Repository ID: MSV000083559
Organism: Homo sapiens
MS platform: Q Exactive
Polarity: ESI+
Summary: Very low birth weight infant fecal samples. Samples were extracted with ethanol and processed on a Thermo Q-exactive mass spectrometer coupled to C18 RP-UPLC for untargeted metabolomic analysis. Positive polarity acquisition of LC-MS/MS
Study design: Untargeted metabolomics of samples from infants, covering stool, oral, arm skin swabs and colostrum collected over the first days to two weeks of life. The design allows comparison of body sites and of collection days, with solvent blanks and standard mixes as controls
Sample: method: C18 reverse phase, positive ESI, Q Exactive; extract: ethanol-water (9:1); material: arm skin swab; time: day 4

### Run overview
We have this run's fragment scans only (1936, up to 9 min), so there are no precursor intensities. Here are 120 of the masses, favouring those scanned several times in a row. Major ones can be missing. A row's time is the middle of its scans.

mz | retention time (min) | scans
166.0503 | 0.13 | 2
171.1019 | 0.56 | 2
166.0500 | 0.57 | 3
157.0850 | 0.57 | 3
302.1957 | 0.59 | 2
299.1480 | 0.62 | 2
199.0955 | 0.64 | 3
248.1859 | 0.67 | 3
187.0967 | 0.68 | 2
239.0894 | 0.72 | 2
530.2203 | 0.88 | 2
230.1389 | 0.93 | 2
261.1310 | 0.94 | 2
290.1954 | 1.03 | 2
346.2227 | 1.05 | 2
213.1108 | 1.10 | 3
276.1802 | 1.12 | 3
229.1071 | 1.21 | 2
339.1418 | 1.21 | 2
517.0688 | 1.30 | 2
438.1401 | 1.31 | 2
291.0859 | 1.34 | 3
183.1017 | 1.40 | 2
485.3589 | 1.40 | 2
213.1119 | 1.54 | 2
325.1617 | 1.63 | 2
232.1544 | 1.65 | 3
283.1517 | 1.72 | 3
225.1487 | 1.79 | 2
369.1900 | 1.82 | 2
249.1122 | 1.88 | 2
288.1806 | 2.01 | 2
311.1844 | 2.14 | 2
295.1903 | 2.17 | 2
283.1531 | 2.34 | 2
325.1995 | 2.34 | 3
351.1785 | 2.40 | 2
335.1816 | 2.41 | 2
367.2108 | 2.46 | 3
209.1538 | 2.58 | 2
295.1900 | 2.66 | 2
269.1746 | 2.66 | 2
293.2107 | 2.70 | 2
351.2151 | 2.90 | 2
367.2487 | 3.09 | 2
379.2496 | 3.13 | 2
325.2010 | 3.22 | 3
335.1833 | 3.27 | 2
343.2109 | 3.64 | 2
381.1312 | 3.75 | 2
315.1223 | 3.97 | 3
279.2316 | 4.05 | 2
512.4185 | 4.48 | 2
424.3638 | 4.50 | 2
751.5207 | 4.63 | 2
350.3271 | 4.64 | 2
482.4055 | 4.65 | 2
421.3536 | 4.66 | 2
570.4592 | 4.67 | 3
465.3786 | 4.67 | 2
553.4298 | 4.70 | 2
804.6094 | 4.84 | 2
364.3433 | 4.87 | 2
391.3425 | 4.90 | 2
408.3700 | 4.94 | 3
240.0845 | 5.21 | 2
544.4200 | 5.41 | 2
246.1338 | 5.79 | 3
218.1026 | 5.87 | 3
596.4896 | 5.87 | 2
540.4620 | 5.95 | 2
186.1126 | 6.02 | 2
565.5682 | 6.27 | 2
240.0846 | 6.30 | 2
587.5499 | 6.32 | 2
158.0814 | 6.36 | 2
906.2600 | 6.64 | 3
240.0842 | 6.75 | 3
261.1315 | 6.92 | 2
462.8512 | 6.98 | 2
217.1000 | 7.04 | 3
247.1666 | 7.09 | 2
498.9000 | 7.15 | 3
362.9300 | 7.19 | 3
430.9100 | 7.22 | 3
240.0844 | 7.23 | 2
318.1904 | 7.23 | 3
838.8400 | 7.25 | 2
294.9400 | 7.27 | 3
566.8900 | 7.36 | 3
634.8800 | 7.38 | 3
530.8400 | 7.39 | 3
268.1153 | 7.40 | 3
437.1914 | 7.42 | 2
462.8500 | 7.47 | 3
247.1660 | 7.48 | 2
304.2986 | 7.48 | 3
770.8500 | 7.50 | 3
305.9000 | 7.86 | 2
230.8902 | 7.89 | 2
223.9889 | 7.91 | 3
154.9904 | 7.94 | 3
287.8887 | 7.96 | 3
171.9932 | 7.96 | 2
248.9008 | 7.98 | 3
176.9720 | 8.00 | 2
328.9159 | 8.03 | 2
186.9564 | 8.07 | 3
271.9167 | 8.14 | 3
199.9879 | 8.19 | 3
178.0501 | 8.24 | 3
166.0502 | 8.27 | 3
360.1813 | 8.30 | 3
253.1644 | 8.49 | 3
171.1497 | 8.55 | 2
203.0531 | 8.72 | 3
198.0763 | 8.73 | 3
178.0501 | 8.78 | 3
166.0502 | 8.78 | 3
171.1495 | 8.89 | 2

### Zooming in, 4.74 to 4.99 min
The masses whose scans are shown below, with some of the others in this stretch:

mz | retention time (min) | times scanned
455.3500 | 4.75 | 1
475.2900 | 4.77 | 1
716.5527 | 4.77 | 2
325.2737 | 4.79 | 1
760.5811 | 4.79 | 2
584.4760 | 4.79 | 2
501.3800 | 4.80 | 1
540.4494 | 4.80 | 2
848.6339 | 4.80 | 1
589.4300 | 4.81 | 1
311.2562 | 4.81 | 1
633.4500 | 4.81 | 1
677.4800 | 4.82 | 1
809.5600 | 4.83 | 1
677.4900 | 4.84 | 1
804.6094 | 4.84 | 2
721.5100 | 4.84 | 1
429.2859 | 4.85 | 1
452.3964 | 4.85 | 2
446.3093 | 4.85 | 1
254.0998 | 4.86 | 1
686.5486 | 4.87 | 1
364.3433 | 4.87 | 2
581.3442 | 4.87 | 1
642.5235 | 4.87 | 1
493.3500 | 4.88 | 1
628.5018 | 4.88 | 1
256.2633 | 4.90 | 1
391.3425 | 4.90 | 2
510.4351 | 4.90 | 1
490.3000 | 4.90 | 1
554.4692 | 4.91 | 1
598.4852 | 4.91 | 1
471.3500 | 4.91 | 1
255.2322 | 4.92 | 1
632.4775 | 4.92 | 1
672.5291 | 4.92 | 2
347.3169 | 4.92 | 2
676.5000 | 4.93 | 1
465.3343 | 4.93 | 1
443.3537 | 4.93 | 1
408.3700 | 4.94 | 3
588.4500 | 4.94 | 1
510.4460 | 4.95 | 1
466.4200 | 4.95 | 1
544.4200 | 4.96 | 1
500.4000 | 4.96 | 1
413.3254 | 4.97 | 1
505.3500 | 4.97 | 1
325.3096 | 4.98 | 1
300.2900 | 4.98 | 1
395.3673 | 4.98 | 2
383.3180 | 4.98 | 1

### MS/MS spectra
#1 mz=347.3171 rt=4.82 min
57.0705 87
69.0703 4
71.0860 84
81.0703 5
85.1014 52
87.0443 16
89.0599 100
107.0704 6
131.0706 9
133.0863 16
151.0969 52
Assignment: Peaks explained: 71.0860 C5H11+, 57.0705 C4H9+. [M+H]+ of C20H42O4; probably 2-[2-(2-tetradecoxyethoxy)ethoxy]ethanol, CCCCCCCCCCCCCCOCCOCCOCCO or a near isomer. (p = 0.70) Likely class: Organooxygen compounds.

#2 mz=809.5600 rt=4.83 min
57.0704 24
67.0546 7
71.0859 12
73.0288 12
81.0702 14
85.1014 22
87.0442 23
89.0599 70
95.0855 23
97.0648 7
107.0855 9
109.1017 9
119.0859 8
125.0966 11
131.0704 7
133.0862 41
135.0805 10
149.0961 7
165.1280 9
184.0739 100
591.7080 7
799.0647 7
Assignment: By mass alone: 133.0862 C6H13O3+, 95.0855 C7H11+, 89.0599 C4H9O2+, 87.0442 C4H7O2+, 57.0704 C4H9+. Commonly read as 133.0862 (polyethylene glycol unit), 89.0599 (polyethylene glycol unit), though other structures fit. Formula: undetermined. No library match.

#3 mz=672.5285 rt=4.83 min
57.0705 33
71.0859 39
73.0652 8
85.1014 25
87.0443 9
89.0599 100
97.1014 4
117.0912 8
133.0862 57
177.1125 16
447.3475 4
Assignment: Assigned product ions: 133.0862 C6H13O3+, 89.0599 C4H9O2+. [M+NH4]+ of C34H70O11; a weak lead is CCCCCCCCCCCCCCOCCOCCOCCOCCOCCOCCOCCOCCOCCOCCO or something close to it. (p = 0.59)

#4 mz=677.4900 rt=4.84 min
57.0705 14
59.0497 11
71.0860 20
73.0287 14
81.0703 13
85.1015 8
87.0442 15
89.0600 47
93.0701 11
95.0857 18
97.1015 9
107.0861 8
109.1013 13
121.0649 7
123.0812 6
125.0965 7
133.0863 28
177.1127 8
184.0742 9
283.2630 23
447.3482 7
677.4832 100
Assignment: By mass alone: 133.0863 C6H13O3+, 95.0857 C7H11+, 89.0600 C4H9O2+, 87.0442 C4H7O2+, 71.0860 C5H11+. Commonly read as 133.0863 (polyethylene glycol unit), 89.0600 (polyethylene glycol unit), though other structures fit. Formula: undetermined. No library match.

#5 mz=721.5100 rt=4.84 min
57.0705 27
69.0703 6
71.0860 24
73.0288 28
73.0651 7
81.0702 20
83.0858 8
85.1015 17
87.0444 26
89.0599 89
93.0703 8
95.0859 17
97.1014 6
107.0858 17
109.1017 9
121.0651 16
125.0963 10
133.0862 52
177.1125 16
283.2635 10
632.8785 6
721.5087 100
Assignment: Tentative composition C36H74NaO12+. This ion alone may not settle the call. (p = 0.69)

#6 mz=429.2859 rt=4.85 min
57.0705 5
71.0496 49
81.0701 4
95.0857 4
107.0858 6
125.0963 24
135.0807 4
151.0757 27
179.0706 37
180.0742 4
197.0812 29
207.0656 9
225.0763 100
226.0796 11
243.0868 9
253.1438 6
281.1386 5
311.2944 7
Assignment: Fragment formulas: 225.0763 C11H13O5+, 197.0812 C10H13O4+, 179.0706 C10H11O3+, 71.0496 C4H7O+. C23H41O7+; most likely C23H40O7 as [M+H]+. No structure assigned. (p = 0.89)

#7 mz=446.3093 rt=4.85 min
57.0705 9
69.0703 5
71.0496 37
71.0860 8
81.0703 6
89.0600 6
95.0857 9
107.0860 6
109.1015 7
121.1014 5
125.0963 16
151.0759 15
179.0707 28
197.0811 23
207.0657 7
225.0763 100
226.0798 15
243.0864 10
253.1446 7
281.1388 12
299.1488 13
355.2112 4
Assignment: Peaks explained: 225.0763 C11H13O5+, 179.0707 C10H11O3+, 71.0496 C4H7O+. C23H44NO7+; most likely C23H40O7 as [M+NH4]+. No structure assigned. (p = 0.81)

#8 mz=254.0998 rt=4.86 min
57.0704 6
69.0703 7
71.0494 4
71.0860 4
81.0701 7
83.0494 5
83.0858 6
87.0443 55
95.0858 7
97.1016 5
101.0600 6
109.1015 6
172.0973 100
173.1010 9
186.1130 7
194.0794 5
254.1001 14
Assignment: [M+Na]+ of C10H17NO5; best candidate, uncertain: 2-[acetyl(2-acetyloxyethyl)amino]ethyl acetate, CC(=O)OCCN(CCOC(C)=O)C(C)=O. (p = 0.61).
Ranked candidates for C10H17NO5 [M+Na]+:
2-[acetyl(2-acetyloxyethyl)amino]ethyl acetate, CC(=O)OCCN(CCOC(C)=O)C(C)=O (0.61)
not listed (0.39)

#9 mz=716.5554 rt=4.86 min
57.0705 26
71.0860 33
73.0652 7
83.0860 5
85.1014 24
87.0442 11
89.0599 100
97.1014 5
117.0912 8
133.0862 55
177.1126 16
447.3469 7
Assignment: Assigned product ions: 133.0862 C6H13O3+, 89.0599 C4H9O2+. [M+NH4]+ of C36H74O12; a weak lead is CCCCCCCCCCCCCCOCCOCCOCCOCCOCCOCCOCCOCCOCCOCCOCCO or something close to it. (p = 0.56) Likely class: Organooxygen compounds.

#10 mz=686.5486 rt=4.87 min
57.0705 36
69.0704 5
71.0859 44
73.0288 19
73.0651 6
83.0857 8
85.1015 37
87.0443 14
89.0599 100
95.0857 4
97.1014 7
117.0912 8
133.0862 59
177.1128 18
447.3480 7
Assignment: By mass alone: 133.0862 C6H13O3+, 89.0599 C4H9O2+, 85.1015 C6H13+, 71.0859 C5H11+, 57.0705 C4H9+. Commonly read as 133.0862 (polyethylene glycol unit), 89.0599 (polyethylene glycol unit), though other structures fit. Formula: undetermined. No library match.

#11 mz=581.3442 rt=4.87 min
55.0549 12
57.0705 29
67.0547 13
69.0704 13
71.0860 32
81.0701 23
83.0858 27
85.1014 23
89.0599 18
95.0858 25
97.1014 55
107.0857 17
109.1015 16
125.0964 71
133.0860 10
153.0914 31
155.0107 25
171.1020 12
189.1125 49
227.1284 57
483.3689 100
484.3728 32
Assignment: Precursor loses H3PO4 to 483.3689. Peaks explained: 483.3689 C28H51O6+, 227.1284 C12H19O4+, 189.1125 C9H17O4+, 153.0914 C9H13O2+, 97.1014 C7H13+, 71.0860 C5H11+. Likely the lipid PA 25:1;O2 (C28H53O10P, [M+H]+). (p = 0.85)

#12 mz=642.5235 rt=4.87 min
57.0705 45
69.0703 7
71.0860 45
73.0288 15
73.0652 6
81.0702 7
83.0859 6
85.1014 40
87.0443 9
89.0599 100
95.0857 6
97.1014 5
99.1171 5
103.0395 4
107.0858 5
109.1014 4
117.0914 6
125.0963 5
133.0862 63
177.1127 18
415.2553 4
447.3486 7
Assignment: By mass alone: 133.0862 C6H13O3+, 89.0599 C4H9O2+, 85.1014 C6H13+, 71.0860 C5H11+, 57.0705 C4H9+. Commonly read as 133.0862 (polyethylene glycol unit), 89.0599 (polyethylene glycol unit), though other structures fit. Formula: undetermined. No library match.

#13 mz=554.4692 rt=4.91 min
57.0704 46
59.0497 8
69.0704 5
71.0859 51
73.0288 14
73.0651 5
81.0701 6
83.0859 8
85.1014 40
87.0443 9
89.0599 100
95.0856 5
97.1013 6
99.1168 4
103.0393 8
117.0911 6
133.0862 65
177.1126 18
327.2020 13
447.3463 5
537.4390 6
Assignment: By mass alone: 89.0599 C4H9O2+, 85.1014 C6H13+, 73.0288 C3H5O2+, 71.0859 C5H11+, 57.0704 C4H9+. Commonly read as 89.0599 (polyethylene glycol unit), though other structures fit. Formula: undetermined. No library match.

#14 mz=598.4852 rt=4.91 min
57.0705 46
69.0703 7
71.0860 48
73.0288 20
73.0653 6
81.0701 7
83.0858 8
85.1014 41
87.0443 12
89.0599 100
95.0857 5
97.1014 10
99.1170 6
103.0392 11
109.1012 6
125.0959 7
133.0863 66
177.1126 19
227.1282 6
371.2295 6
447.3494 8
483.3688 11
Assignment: By mass alone: 133.0863 C6H13O3+, 89.0599 C4H9O2+, 85.1014 C6H13+, 71.0860 C5H11+, 57.0705 C4H9+. Commonly read as 133.0863 (polyethylene glycol unit), 89.0599 (polyethylene glycol unit), though other structures fit. Formula: undetermined. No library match.

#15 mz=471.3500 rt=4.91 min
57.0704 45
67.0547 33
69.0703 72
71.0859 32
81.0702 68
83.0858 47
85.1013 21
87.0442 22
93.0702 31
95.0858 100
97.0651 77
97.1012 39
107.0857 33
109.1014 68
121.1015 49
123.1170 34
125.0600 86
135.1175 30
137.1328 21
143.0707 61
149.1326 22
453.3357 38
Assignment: C30H47O4+; most likely C30H46O4 as [M+H]+. No structure assigned. This scan alone may not settle the call. (p = 0.78).
Ranked candidates for C30H46O4 [M+H]+:
7-Oxo-ganoderic acid Z, CC(=CCCC(C)C1CCC2(C)C3=C(CCC12C)C1(C)CCC(O)C(C)(C)C1CC3=O)C(=O)O (0.11)
not listed (0.89)

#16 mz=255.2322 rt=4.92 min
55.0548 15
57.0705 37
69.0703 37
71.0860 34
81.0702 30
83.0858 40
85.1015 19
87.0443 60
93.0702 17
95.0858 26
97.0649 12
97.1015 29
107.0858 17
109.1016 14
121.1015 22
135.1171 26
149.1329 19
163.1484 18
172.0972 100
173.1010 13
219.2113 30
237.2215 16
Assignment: Precursor loses H2O to 237.2215, 2 H2O to 219.2113. Peaks explained: 87.0443 C4H7O2+, 83.0858 C6H11+, 69.0703 C5H9+. Ion formula C16H31O2+; adduct and structure open. (p = 1.00)

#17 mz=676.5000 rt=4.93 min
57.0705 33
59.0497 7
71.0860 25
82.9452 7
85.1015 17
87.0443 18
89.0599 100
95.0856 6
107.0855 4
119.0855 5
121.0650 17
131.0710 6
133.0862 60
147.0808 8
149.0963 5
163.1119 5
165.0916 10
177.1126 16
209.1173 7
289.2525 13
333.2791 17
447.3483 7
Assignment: Fragment formulas: 87.0443 C4H7O2+, 71.0860 C5H11+, 57.0705 C4H9+. [M+NH4]+ of C36H66O10; a weak lead is CCCCCCCCCCCCc1ccc(OCCOCCOCCOCCOCCOCCOCCOCCOCCO)cc1 or something close to it. (p = 0.53). Likely class: Phenol ethers.
Ranked candidates for C36H66O10 [M+NH4]+:
CCCCCCCCCCCCc1ccc(OCCOCCOCCOCCOCCOCCOCCOCCOCCO)cc1 (0.31)
not listed (0.69)

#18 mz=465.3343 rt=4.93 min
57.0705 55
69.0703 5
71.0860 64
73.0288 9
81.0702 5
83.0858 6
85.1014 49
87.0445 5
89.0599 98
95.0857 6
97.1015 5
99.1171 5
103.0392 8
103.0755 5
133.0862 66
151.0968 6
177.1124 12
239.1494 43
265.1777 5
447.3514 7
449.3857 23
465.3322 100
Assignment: Tentative composition C29H46NaO3+. This ion alone may not settle the call. (p = 0.78)

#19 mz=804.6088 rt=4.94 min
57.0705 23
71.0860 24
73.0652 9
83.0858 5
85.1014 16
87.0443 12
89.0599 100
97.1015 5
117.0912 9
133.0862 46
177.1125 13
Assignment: Fragment formulas: 133.0862 C6H13O3+, 89.0599 C4H9O2+, 71.0860 C5H11+. [M+NH4]+ of C40H82O14; a weak lead is CCCCCCCCCCCCCCOCCOCCOCCOCCOCCOCCOCCOCCOCCOCCOCCOCCOCCO or something close to it. (p = 0.52) Likely class: Organooxygen compounds.

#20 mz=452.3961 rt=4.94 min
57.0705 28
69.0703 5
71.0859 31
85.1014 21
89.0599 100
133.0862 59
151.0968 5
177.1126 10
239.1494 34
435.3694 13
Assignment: Precursor loses NH3 to 435.3694. Peaks explained: 239.1494 C10H23O6+, 71.0859 C5H11+. [M+NH4]+ of C24H50O6; a weak lead is CCCCCCCCCCCCCCOCCOCCOCCOCCOCCO or something close to it. (p = 0.55) Likely class: Organooxygen compounds.

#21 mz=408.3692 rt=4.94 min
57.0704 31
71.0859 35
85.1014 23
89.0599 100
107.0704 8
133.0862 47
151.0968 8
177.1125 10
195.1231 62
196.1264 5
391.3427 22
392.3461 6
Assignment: Precursor loses NH3 to 391.3427. Assigned ions: 391.3427 C22H47O5+, 195.1231 C8H19O5+, 107.0704 C4H11O3+, 85.1014 C6H13+, 71.0859 C5H11+, 57.0704 C4H9+. [M+NH4]+ of C22H46O5; a weak lead is 2-[2-[2-(2-tetradecoxyethoxy)ethoxy]ethoxy]ethanol, CCCCCCCCCCCCCCOCCOCCOCCOCCO or something close to it. (p = 0.69) Likely class: Organooxygen compounds.

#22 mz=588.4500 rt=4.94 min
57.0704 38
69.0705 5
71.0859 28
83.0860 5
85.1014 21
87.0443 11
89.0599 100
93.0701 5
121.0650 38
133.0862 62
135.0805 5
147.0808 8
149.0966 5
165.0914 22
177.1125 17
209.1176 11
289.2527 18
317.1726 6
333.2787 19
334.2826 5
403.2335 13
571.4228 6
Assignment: Peaks explained: 289.2527 C20H33O+, 165.0914 C10H13O2+, 121.0650 C8H9O+, 85.1014 C6H13+, 71.0859 C5H11+, 57.0704 C4H9+. [M+NH4]+ of C32H58O8; a weak lead is CCCCCCCCCCCCc1ccc(OCCOCCOCCOCCOCCOCCOCCO)cc1 or something close to it. (p = 0.52).
Ranked candidates for C32H58O8 [M+NH4]+:
CCCCCCCCCCCCc1ccc(OCCOCCOCCOCCOCCOCCOCCO)cc1 (0.09)
CCCCCCCCCCC(C)c1ccc(OCCOCCOCCOCCOCCOCCOCCO)cc1 (in silico) (0.03)
not listed (0.88)

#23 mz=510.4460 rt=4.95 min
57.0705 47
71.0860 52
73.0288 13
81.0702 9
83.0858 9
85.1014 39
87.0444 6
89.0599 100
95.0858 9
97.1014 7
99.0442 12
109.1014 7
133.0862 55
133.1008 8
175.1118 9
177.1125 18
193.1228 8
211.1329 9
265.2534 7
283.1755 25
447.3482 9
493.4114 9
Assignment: By mass alone: 133.0862 C6H13O3+, 89.0599 C4H9O2+, 85.1014 C6H13+, 71.0860 C5H11+, 57.0705 C4H9+. Commonly read as 133.0862 (polyethylene glycol unit), 89.0599 (polyethylene glycol unit), though other structures fit. Formula: undetermined. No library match.

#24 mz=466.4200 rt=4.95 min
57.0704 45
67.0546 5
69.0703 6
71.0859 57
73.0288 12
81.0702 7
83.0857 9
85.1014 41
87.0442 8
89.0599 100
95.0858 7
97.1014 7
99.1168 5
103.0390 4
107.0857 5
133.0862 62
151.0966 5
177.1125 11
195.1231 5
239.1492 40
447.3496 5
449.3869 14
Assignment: By mass alone: 89.0599 C4H9O2+, 85.1014 C6H13+, 73.0288 C3H5O2+, 71.0859 C5H11+, 57.0704 C4H9+. Commonly read as 89.0599 (polyethylene glycol unit), though other structures fit. Formula: undetermined. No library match.

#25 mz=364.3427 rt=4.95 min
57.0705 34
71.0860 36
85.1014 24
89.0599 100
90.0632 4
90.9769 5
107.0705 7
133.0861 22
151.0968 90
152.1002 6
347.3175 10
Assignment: Elutes with scan 1, and together they fit one molecule, C20H42O4, as [M+H]+ there and [M+NH4]+ here. Peaks explained: 151.0968 C6H15O4+, 71.0860 C5H11+. [M+NH4]+ of C20H42O4; a weak lead is 2-[2-(2-tetradecoxyethoxy)ethoxy]ethanol, CCCCCCCCCCCCCCOCCOCCOCCO or something close to it. (p = 0.63) Likely class: Organooxygen compounds.

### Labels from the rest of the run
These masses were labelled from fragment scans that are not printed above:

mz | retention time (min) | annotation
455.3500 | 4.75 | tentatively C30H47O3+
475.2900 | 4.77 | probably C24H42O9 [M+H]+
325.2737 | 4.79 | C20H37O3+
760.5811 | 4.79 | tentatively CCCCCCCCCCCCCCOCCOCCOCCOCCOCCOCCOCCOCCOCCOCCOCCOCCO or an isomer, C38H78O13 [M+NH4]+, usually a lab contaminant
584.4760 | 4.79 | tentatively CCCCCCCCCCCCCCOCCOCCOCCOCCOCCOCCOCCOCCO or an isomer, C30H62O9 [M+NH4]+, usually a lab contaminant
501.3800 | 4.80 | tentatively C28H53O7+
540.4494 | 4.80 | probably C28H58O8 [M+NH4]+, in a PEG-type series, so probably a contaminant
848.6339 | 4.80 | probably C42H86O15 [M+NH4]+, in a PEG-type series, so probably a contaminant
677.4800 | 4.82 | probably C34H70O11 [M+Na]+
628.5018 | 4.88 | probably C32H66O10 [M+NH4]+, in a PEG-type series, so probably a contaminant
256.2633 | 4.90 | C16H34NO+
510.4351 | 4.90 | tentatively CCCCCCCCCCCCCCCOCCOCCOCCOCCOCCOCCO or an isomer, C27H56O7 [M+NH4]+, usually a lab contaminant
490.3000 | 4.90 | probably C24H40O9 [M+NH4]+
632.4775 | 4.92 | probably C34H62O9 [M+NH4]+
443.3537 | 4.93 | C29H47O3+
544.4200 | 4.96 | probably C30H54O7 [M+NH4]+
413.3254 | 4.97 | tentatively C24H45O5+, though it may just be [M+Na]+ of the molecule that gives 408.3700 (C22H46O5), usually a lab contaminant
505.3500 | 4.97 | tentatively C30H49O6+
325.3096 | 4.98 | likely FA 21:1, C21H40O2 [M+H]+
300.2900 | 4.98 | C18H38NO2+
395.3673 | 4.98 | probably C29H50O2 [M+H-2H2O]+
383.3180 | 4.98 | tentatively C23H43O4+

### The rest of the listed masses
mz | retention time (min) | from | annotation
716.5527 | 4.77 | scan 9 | tentatively CCCCCCCCCCCCCCOCCOCCOCCOCCOCCOCCOCCOCCOCCOCCOCCO or an isomer, C36H74O12 [M+NH4]+, usually a lab contaminant
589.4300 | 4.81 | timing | probably [M+Na]+ of the molecule that gives 584.4760 (tentatively CCCCCCCCCCCCCCOCCOCCOCCOCCOCCOCCOCCOCCO or an isomer), usually a lab contaminant
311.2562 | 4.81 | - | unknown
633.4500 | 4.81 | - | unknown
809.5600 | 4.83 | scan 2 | unknown
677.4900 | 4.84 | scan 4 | unknown
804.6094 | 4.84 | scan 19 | tentatively CCCCCCCCCCCCCCOCCOCCOCCOCCOCCOCCOCCOCCOCCOCCOCCOCCOCCO or an isomer, C40H82O14 [M+NH4]+, usually a lab contaminant
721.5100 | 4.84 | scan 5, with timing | probably [M+Na]+ of the molecule that gives 716.5527 (C36H74O12), usually a lab contaminant
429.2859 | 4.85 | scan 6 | probably C23H40O7 [M+H]+
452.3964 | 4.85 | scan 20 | tentatively CCCCCCCCCCCCCCOCCOCCOCCOCCOCCO or an isomer, C24H50O6 [M+NH4]+, usually a lab contaminant
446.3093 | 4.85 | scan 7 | probably C23H40O7 [M+NH4]+
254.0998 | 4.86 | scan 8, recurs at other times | tentatively 2-[acetyl(2-acetyloxyethyl)amino]ethyl acetate, C10H17NO5 [M+Na]+, usually a lab contaminant (perhaps background, or a peak's tail)
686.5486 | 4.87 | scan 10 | unknown
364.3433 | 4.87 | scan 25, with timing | probably [M+NH4]+ of the molecule that gives 347.3169 (likely 2-[2-(2-tetradecoxyethoxy)ethoxy]ethanol or an isomer), usually a lab contaminant
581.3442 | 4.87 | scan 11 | likely PA 25:1;O2, C28H53O10P [M+H]+
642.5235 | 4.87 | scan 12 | unknown
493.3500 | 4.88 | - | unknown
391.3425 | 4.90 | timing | probably [M+H]+ of the molecule that gives 408.3700 (C22H46O5), usually a lab contaminant
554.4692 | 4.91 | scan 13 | unknown
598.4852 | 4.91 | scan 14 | unknown
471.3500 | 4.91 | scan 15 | probably C30H46O4 [M+H]+
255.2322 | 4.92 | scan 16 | C16H31O2+
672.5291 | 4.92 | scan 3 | tentatively CCCCCCCCCCCCCCOCCOCCOCCOCCOCCOCCOCCOCCOCCOCCO or an isomer, C34H70O11 [M+NH4]+, usually a lab contaminant
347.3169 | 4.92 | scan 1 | likely 2-[2-(2-tetradecoxyethoxy)ethoxy]ethanol or an isomer, C20H42O4 [M+H]+, usually a lab contaminant
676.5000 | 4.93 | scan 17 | tentatively CCCCCCCCCCCCc1ccc(OCCOCCOCCOCCOCCOCCOCCOCCOCCO)cc1 or an isomer, C36H66O10 [M+NH4]+, usually a lab contaminant
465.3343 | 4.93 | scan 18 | tentatively C29H46NaO3+
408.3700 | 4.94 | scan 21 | tentatively 2-[2-[2-(2-tetradecoxyethoxy)ethoxy]ethoxy]ethanol or an isomer, C22H46O5 [M+NH4]+, usually a lab contaminant
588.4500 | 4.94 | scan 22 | tentatively CCCCCCCCCCCCc1ccc(OCCOCCOCCOCCOCCOCCOCCO)cc1 or an isomer, C32H58O8 [M+NH4]+, usually a lab contaminant
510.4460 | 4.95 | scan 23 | unknown
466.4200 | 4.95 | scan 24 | unknown
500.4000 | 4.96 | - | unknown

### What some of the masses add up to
- At 4.77 min, 2 masses probably come from one molecule, tentatively CCCCCCCCCCCCCCOCCOCCOCCOCCOCCOCCOCCOCCOCCOCCOCCO or an isomer (C36H74O12), usually a lab contaminant: 716.5527 [M+NH4]+ and 721.5100 [M+Na]+.
- At 4.79 min, 2 masses probably come from one molecule, tentatively CCCCCCCCCCCCCCOCCOCCOCCOCCOCCOCCOCCOCCO or an isomer (C30H62O9), usually a lab contaminant: 584.4760 [M+NH4]+ and 589.4300 [M+Na]+.
- At 4.92 min, 2 masses probably come from one molecule, likely 2-[2-(2-tetradecoxyethoxy)ethoxy]ethanol or an isomer (C20H42O4), usually a lab contaminant: 347.3169 [M+H]+ and 364.3433 [M+NH4]+.
- At 4.94 min, 2 masses probably come from one molecule, tentatively 2-[2-[2-(2-tetradecoxyethoxy)ethoxy]ethoxy]ethanol or an isomer (C22H46O5), usually a lab contaminant: 408.3700 [M+NH4]+ and 391.3425 [M+H]+.